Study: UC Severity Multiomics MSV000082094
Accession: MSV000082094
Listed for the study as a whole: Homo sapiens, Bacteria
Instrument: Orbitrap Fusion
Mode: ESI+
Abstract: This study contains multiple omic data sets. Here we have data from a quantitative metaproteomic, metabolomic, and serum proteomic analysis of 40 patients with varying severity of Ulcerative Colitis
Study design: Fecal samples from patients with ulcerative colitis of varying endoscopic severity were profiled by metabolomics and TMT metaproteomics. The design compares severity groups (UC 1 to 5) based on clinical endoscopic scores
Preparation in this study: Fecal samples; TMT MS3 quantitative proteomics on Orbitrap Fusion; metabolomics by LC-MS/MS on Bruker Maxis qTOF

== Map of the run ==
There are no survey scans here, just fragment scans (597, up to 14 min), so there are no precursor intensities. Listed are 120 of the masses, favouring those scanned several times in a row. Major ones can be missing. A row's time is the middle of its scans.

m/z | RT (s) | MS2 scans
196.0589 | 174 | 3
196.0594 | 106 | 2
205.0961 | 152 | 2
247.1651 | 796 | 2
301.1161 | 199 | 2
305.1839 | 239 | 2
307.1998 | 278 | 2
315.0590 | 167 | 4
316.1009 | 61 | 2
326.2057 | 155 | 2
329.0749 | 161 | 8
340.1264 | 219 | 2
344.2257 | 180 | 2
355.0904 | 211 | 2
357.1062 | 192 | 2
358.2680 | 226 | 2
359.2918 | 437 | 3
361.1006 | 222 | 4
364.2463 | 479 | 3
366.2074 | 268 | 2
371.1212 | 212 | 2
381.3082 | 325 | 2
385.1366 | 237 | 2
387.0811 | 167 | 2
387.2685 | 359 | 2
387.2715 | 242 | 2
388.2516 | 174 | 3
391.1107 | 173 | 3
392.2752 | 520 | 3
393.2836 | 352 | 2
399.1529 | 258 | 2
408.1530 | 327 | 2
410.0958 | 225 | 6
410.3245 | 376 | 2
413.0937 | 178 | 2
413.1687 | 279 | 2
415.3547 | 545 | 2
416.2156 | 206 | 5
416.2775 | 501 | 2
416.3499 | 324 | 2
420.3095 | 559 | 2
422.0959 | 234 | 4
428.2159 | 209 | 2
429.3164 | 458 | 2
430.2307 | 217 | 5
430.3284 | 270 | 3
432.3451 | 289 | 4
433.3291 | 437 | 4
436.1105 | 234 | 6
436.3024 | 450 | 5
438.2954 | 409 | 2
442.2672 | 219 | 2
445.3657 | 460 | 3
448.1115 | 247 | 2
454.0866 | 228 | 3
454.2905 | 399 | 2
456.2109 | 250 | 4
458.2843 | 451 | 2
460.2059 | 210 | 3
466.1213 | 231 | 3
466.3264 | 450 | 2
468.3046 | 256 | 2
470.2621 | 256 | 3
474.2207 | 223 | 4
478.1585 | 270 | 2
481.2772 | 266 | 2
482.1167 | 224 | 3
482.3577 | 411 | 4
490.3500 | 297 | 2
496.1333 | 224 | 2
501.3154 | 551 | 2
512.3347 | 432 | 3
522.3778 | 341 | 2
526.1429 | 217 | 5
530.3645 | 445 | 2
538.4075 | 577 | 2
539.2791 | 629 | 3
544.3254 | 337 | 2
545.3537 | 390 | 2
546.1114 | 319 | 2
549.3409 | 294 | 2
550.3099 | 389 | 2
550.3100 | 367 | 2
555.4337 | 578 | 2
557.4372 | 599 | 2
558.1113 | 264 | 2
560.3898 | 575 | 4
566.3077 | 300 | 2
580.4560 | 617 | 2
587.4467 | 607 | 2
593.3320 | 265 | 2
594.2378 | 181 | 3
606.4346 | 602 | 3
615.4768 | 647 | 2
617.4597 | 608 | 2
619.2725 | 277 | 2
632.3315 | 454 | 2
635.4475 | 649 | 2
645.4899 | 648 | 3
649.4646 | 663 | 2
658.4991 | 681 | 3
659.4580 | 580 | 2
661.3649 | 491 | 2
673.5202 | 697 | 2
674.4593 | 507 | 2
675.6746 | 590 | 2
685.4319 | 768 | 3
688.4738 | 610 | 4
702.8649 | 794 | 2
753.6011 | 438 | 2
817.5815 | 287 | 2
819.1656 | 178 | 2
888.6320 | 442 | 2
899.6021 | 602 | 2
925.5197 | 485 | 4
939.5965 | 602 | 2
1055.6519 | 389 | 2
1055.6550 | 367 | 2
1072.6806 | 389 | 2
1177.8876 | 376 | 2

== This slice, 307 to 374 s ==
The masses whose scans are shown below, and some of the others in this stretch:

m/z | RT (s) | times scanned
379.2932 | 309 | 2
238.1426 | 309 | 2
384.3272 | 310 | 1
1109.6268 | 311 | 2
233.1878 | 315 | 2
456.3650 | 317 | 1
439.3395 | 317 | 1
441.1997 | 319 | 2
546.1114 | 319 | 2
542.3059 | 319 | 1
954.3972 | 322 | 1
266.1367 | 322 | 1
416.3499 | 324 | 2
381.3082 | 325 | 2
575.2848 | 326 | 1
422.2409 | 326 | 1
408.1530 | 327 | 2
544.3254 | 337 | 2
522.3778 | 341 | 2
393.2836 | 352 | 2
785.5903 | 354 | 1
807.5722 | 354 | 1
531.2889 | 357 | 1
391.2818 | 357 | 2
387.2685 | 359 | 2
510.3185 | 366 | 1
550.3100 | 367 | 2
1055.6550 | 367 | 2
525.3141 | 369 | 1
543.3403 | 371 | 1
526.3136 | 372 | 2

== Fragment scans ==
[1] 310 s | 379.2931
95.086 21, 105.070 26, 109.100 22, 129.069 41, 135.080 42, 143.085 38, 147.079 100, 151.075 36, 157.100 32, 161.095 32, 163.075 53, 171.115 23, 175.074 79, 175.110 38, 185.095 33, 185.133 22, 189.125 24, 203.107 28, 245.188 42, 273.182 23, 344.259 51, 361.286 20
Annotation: Ion C22H39N2O3+; neutral C22H38N2O3, RDBE 5; structure open.
Peak formulas, by exact mass: 95.086: C7H11+; 105.070: C8H9+; 109.100: C8H13+; 129.069: C10H9+; 135.080: C9H11O+; 143.085: C11H11+; 147.079: C10H11O+; 151.075: C9H11O2+; 157.100: C12H13+; 161.095: C11H13O+; 163.075: C10H11O2+; 171.115: C13H15+; 175.074: C11H11O2+; 175.110: C12H15O+; 185.095: C13H13O+; 185.133: C14H17+; 189.125: C13H17O+; 203.107: C13H15O2+; 245.188: C17H25O+; 344.259: C22H34NO2+; 361.286: C22H37N2O2+

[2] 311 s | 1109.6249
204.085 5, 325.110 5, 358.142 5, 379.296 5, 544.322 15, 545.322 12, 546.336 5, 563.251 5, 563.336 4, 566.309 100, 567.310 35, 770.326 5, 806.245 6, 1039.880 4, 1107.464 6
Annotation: Composition C62H90N2NaO14+; not identified further. Another ion of the same compound would help confirm this. Some main peaks are unassigned, so the spectrum may be mixed.

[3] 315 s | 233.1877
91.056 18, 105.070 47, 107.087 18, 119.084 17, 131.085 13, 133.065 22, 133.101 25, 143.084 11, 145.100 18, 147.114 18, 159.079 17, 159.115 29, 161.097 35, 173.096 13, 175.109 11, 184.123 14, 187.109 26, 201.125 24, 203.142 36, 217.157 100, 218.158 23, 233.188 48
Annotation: Best ion formula, uncertain: C16H25O+. The call may need more than this one scan. (p = 0.54).
Peak formulas, by exact mass: 105.070: C8H9+; 119.084: C9H11+; 131.085: C10H11+; 133.065: C9H9O+; 133.101: C10H13+; 145.100: C11H13+; 159.115: C12H15+; 161.097: C11H13O+; 203.142: C14H19O+; 217.157: C15H21O+; 233.188: precursor

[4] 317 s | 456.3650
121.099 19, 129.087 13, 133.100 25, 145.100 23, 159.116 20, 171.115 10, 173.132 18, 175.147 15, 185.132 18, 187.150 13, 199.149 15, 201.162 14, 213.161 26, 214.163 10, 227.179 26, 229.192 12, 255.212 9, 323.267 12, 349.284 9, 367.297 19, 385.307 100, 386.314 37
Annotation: [M+NH4]+ of C26H46O5; probably CC(CCC(O)CCO)C1CCC2C3C(O)CC4CC(O)CCC4(C)C3CC(O)C12C or a near isomer. (p = 0.76).
Peak formulas, by exact mass: 121.099: C9H13+; 133.100: C10H13+; 145.100: C11H13+; 159.116: C12H15+; 173.132: C13H17+; 175.147: C13H19+; 185.132: C14H17+; 199.149: C15H19+; 201.162: C15H21+; 213.161: C16H21+; 227.179: C17H23+; 367.297: C26H39O+; 385.307: C26H41O2+
Structure candidates for C26H46O5 [M+NH4]+, most likely first: CC(CCC(O)CCO)C1CCC2C3C(O)CC4CC(O)CCC4(C)C3CC(O)C12C (37%); CC(O)C(O)CCC(C)C1CCC2C3C(O)CC4CC(O)CCC4(C)C3CC(O)C12C (25%); CCC(O)CCC1(C)CCC(O)C2C1CC(O)C1(C)C(C(C)CC(C)C(=O)O)CCC21 (5%); CC(CC(O)CCCO)C1CCC2C3C(O)CC4CC(O)CCC4(C)C3CC(O)C12C (5%); something else (28%)

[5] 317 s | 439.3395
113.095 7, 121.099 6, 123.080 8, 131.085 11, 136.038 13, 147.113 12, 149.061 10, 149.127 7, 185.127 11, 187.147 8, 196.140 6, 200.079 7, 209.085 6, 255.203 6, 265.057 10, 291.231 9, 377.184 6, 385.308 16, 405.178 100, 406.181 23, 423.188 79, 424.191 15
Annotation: Best ion formula, uncertain: C26H47O5+. Another ion of the same compound would help confirm this. Some main peaks are unassigned, so the spectrum may be mixed.

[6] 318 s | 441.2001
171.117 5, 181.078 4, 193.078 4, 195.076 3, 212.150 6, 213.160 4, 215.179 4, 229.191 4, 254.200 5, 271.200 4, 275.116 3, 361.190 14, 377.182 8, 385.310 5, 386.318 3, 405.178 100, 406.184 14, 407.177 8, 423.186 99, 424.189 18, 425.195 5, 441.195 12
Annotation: C24H29N2O6+; most likely C24H28N2O6 as [M+H]+. No structure assigned. (p = 0.72).
Peak formulas, by exact mass: 171.117: C13H15+; 361.190: C23H25N2O2+; 405.178: C24H25N2O4+; 423.186: C24H27N2O5+

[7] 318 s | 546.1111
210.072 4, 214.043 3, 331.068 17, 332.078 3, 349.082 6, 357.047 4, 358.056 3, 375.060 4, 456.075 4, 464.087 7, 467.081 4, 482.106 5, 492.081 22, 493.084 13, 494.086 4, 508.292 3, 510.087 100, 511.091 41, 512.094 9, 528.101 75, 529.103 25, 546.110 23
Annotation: C27H20N3O10+; most likely C27H19N3O10 as [M+H]+. No structure assigned.

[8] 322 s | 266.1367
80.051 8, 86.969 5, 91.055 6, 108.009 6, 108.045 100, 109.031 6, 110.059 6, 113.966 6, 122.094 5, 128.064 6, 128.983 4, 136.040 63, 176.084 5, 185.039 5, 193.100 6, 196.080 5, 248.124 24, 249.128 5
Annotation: Best ion formula, uncertain: C14H20NO4+. The call may need more than this one scan. (p = 0.76).
Peak formulas, by exact mass: 91.055: C7H7+; 108.045: C6H6NO+; 110.059: C6H8NO+

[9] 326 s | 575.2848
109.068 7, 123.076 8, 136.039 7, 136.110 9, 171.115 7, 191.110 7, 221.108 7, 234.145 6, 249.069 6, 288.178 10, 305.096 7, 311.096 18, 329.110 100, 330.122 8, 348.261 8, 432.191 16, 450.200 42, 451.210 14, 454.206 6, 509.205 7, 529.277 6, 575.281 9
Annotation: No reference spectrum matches. Candidate ion formulas, none certain: C32H39N4O6+, score 0.12.

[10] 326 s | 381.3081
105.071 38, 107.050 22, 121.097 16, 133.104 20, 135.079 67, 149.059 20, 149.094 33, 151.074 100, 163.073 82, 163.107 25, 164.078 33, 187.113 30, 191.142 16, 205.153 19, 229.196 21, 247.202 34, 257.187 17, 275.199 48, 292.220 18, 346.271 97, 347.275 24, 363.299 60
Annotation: Best ion formula, uncertain: C22H41N2O3+. (p = 0.55).
Peak formulas, by exact mass: 105.071: C8H9+; 107.050: C7H7O+; 121.097: C4H13N2O2+; 135.079: C9H11O+; 149.059: C9H9O2+; 149.094: C10H13O+; 151.074: C9H11O2+; 163.107: C6H15N2O3+; 191.142: C13H19O+; 205.153: C9H21N2O3+; 247.202: C12H27N2O3+; 257.187: C13H25N2O3+; 346.271: C22H36NO2+; 363.299: C22H39N2O2+

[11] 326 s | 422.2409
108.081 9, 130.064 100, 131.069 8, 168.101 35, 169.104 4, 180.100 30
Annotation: C25H32N3O3+; most likely C25H31N3O3 as [M+H]+. No structure assigned. (p = 0.89).
Peak formulas, by exact mass: 108.081: C7H10N+; 130.064: C9H8N+; 168.101: C9H14NO2+; 180.100: C10H14NO2+

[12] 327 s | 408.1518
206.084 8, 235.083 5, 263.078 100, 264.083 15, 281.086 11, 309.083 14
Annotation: C22H22N3O5+; most likely C22H21N3O5 as [M+H]+. No structure assigned. (p = 0.90).
Structure candidates for C22H21N3O5 [M+H]+, most likely first: CC(C)C(NC(=O)c1cc2c([nH]c3ccccc32)c(-c2ccc(CO)o2)n1)C(=O)O (in silico) (23%); something else (77%)

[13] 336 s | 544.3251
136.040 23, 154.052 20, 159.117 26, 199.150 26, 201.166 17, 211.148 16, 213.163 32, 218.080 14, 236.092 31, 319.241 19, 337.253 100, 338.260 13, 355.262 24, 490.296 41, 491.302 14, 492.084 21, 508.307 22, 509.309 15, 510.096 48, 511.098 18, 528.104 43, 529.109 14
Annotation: C31H46NO7+; most likely C31H45NO7 as [M+H]+. No structure assigned. (p = 0.85). Class: Steroids and steroid derivatives. A better scan would help confirm this.
Peak formulas, by exact mass: 136.040: C7H6NO2+; 159.117: C12H15+; 211.148: C16H19+; 213.163: C16H21+; 218.080: C12H12NO3+; 236.092: C12H14NO4+; 319.241: C24H31+; 337.253: C24H33O+; 355.262: C24H35O2+; 490.296: C31H40NO4+; 508.307: C31H42NO5+
Structure candidates for C31H45NO7 [M+H]+, most likely first: CC(CCC(=O)Nc1ccc(O)c(C(=O)O)c1)C1CCC2C3C(O)CC4CC(O)CCC4(C)C3CC(O)C12C (in silico) (14%); something else (86%)

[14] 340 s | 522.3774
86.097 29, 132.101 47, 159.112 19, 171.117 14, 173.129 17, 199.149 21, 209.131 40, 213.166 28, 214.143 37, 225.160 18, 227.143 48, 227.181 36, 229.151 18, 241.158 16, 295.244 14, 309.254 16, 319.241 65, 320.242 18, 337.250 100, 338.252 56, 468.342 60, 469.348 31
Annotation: Composition C30H52NO6+; not identified further. A better scan would help confirm this. (p = 0.98).
Peak formulas, by exact mass: 86.097: C5H12N+; 132.101: C6H14NO2+; 171.117: C13H15+; 209.131: C16H17+; 214.143: C11H20NO3+; 227.143: C16H19O+; 227.181: C17H23+; 241.158: C17H21O+; 338.252: C16H36NO6+; 469.348: C27H49O6+

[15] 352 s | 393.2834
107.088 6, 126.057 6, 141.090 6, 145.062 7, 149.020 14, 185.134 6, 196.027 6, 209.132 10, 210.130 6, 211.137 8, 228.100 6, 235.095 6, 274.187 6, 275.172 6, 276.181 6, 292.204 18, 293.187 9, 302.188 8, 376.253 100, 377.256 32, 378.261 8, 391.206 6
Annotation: Composition C21H37N4O3+; not identified further. A better scan would help confirm this.

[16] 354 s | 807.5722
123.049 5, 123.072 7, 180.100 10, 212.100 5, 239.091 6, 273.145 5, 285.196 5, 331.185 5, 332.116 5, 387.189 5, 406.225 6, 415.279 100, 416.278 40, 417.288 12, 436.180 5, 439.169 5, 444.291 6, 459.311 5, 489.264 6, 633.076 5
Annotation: Best ion formula, uncertain: C48H80NaO8+. (p = 0.84).
Peak formulas, by exact mass: 239.091: C12H15O5+; 331.185: C18H28NaO4+; 459.311: C28H43O5+

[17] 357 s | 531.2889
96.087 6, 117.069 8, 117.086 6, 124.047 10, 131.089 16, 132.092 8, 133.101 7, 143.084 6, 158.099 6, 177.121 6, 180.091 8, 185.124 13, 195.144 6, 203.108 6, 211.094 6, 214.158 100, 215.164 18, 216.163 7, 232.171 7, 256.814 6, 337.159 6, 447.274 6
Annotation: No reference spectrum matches. No formula scored well. By mass alone: 133.101 C10H13+.

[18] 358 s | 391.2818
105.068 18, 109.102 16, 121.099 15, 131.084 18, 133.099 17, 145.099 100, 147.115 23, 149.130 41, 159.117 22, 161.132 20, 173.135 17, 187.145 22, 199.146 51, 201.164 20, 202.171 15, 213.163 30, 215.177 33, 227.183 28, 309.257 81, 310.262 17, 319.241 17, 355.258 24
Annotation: [M+H]+ of C24H38O4; best candidate, uncertain: 12-Ketolithocholic acid, CC(CCC(=O)O)C1CCC2C3CCC4CC(O)CCC4(C)C3CC(=O)C12C. Some main peaks are unassigned, so the spectrum may be mixed.

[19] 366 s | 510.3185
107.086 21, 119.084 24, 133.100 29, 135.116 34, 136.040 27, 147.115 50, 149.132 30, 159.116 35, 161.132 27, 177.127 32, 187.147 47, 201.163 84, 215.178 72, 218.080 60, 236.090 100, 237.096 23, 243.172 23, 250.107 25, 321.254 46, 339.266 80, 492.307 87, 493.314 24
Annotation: Best ion formula, uncertain: C31H44NO5+. (p = 0.70).
Peak formulas, by exact mass: 107.086: C8H11+; 119.084: C9H11+; 133.100: C10H13+; 135.116: C10H15+; 136.040: C7H6NO2+; 147.115: C11H15+; 149.132: C11H17+; 159.116: C12H15+; 161.132: C12H17+; 177.127: C12H17O+; 187.147: C14H19+; 201.163: C15H21+; 215.178: C16H23+; 218.080: C12H12NO3+; 236.090: C12H14NO4+; 243.172: C17H23O+; 250.107: C13H16NO4+; 321.254: C24H33+; 339.266: C24H35O+; 492.307: C31H42NO4+
Structure candidates for C31H45NO6 [M+H-H2O]+, most likely first: CC(CCC(=O)Nc1ccc(O)c(C(=O)O)c1)C1CCC2C3CCC4CC(O)CCC4(C)C3CC(O)C12C (in silico) (20%); something else (80%)

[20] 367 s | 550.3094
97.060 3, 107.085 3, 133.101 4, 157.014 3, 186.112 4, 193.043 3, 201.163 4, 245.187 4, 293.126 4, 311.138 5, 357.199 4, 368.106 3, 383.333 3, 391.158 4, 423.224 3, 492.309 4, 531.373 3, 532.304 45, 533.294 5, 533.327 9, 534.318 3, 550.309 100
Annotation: Best ion formula, uncertain: C31H45NNaO6+. Another ion of the same compound would help confirm this. (p = 0.71).
Peak formulas, by exact mass: 107.085: C8H11+; 133.101: C10H13+; 186.112: C9H16NO3+; 201.163: C15H21+; 368.106: C18H19NNaO6+; 532.304: C31H43NNaO5+; 550.309: precursor

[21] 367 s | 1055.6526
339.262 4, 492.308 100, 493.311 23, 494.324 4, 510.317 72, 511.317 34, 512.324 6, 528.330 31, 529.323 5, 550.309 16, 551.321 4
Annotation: Composition C62H91N2O12+; not identified further. (p = 0.92).
Peak formulas, by exact mass: 492.308: C31H42NO4+; 494.324: C31H44NO4+

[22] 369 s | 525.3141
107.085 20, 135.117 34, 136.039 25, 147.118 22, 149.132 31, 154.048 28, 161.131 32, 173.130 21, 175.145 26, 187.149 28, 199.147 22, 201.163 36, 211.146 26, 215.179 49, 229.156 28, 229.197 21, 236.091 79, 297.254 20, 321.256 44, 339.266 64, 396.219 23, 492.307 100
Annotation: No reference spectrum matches. No formula scored well. By mass alone: 149.132 C11H17+, 135.117 C10H15+.

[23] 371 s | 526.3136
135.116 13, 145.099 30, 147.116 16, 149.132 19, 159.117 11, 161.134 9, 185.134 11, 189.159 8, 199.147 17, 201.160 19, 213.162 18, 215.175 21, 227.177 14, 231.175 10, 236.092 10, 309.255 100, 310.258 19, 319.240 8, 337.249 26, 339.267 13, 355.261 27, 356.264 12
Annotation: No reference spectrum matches. No formula scored well. By mass alone: 159.117 C12H15+.

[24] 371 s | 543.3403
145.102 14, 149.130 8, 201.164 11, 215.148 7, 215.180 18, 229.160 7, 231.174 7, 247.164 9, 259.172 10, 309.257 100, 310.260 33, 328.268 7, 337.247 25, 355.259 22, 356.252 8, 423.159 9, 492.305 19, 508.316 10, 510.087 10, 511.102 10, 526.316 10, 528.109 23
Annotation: Best ion formula, uncertain: C31H47N2O6+. A better scan would help confirm this. (p = 0.73).
Peak formulas, by exact mass: 145.102: C11H13+; 201.164: C15H21+; 215.180: C16H23+; 229.160: C16H21O+; 231.174: C16H23O+; 247.164: C11H23N2O4+; 309.257: C23H33+; 337.247: C19H33N2O3+; 355.259: C19H35N2O4+; 526.316: C31H44NO6+

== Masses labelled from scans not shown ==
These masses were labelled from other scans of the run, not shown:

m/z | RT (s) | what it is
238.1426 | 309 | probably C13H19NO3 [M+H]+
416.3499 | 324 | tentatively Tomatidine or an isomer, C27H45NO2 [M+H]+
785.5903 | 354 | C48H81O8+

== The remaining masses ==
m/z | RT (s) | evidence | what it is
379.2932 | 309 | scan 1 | C22H39N2O3+
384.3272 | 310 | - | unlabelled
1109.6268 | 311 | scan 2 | probably C62H90N2NaO14+ (the spectrum may be mixed)
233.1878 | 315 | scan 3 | tentatively C16H25O+
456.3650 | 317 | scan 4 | likely CC(CCC(O)CCO)C1CCC2C3C(O)CC4CC(O)CCC4(C)C3CC(O)C12C or an isomer, C26H46O5 [M+NH4]+
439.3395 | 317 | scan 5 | tentatively C26H47O5+ (the spectrum may be mixed)
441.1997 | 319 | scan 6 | probably C24H28N2O6 [M+H]+
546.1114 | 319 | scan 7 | probably C27H19N3O10 [M+H]+
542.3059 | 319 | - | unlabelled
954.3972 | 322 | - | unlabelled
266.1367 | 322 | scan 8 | tentatively C14H20NO4+
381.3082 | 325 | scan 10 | tentatively C22H41N2O3+
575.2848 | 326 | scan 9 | unlabelled
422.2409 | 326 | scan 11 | probably C25H31N3O3 [M+H]+
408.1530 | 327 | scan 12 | probably C22H21N3O5 [M+H]+
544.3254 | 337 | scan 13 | probably C31H45NO7 [M+H]+
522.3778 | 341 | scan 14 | probably C30H52NO6+
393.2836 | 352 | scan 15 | probably C21H37N4O3+
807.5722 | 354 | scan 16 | tentatively C48H80NaO8+
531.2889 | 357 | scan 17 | unlabelled
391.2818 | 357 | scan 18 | tentatively 12-Ketolithocholic acid, C24H38O4 [M+H]+ (the spectrum may be mixed)
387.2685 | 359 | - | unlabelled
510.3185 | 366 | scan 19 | tentatively C31H44NO5+
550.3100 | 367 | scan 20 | tentatively C31H45NNaO6+
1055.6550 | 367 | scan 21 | C62H91N2O12+
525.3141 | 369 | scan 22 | unlabelled
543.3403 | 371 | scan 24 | tentatively C31H47N2O6+
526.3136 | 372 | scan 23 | unlabelled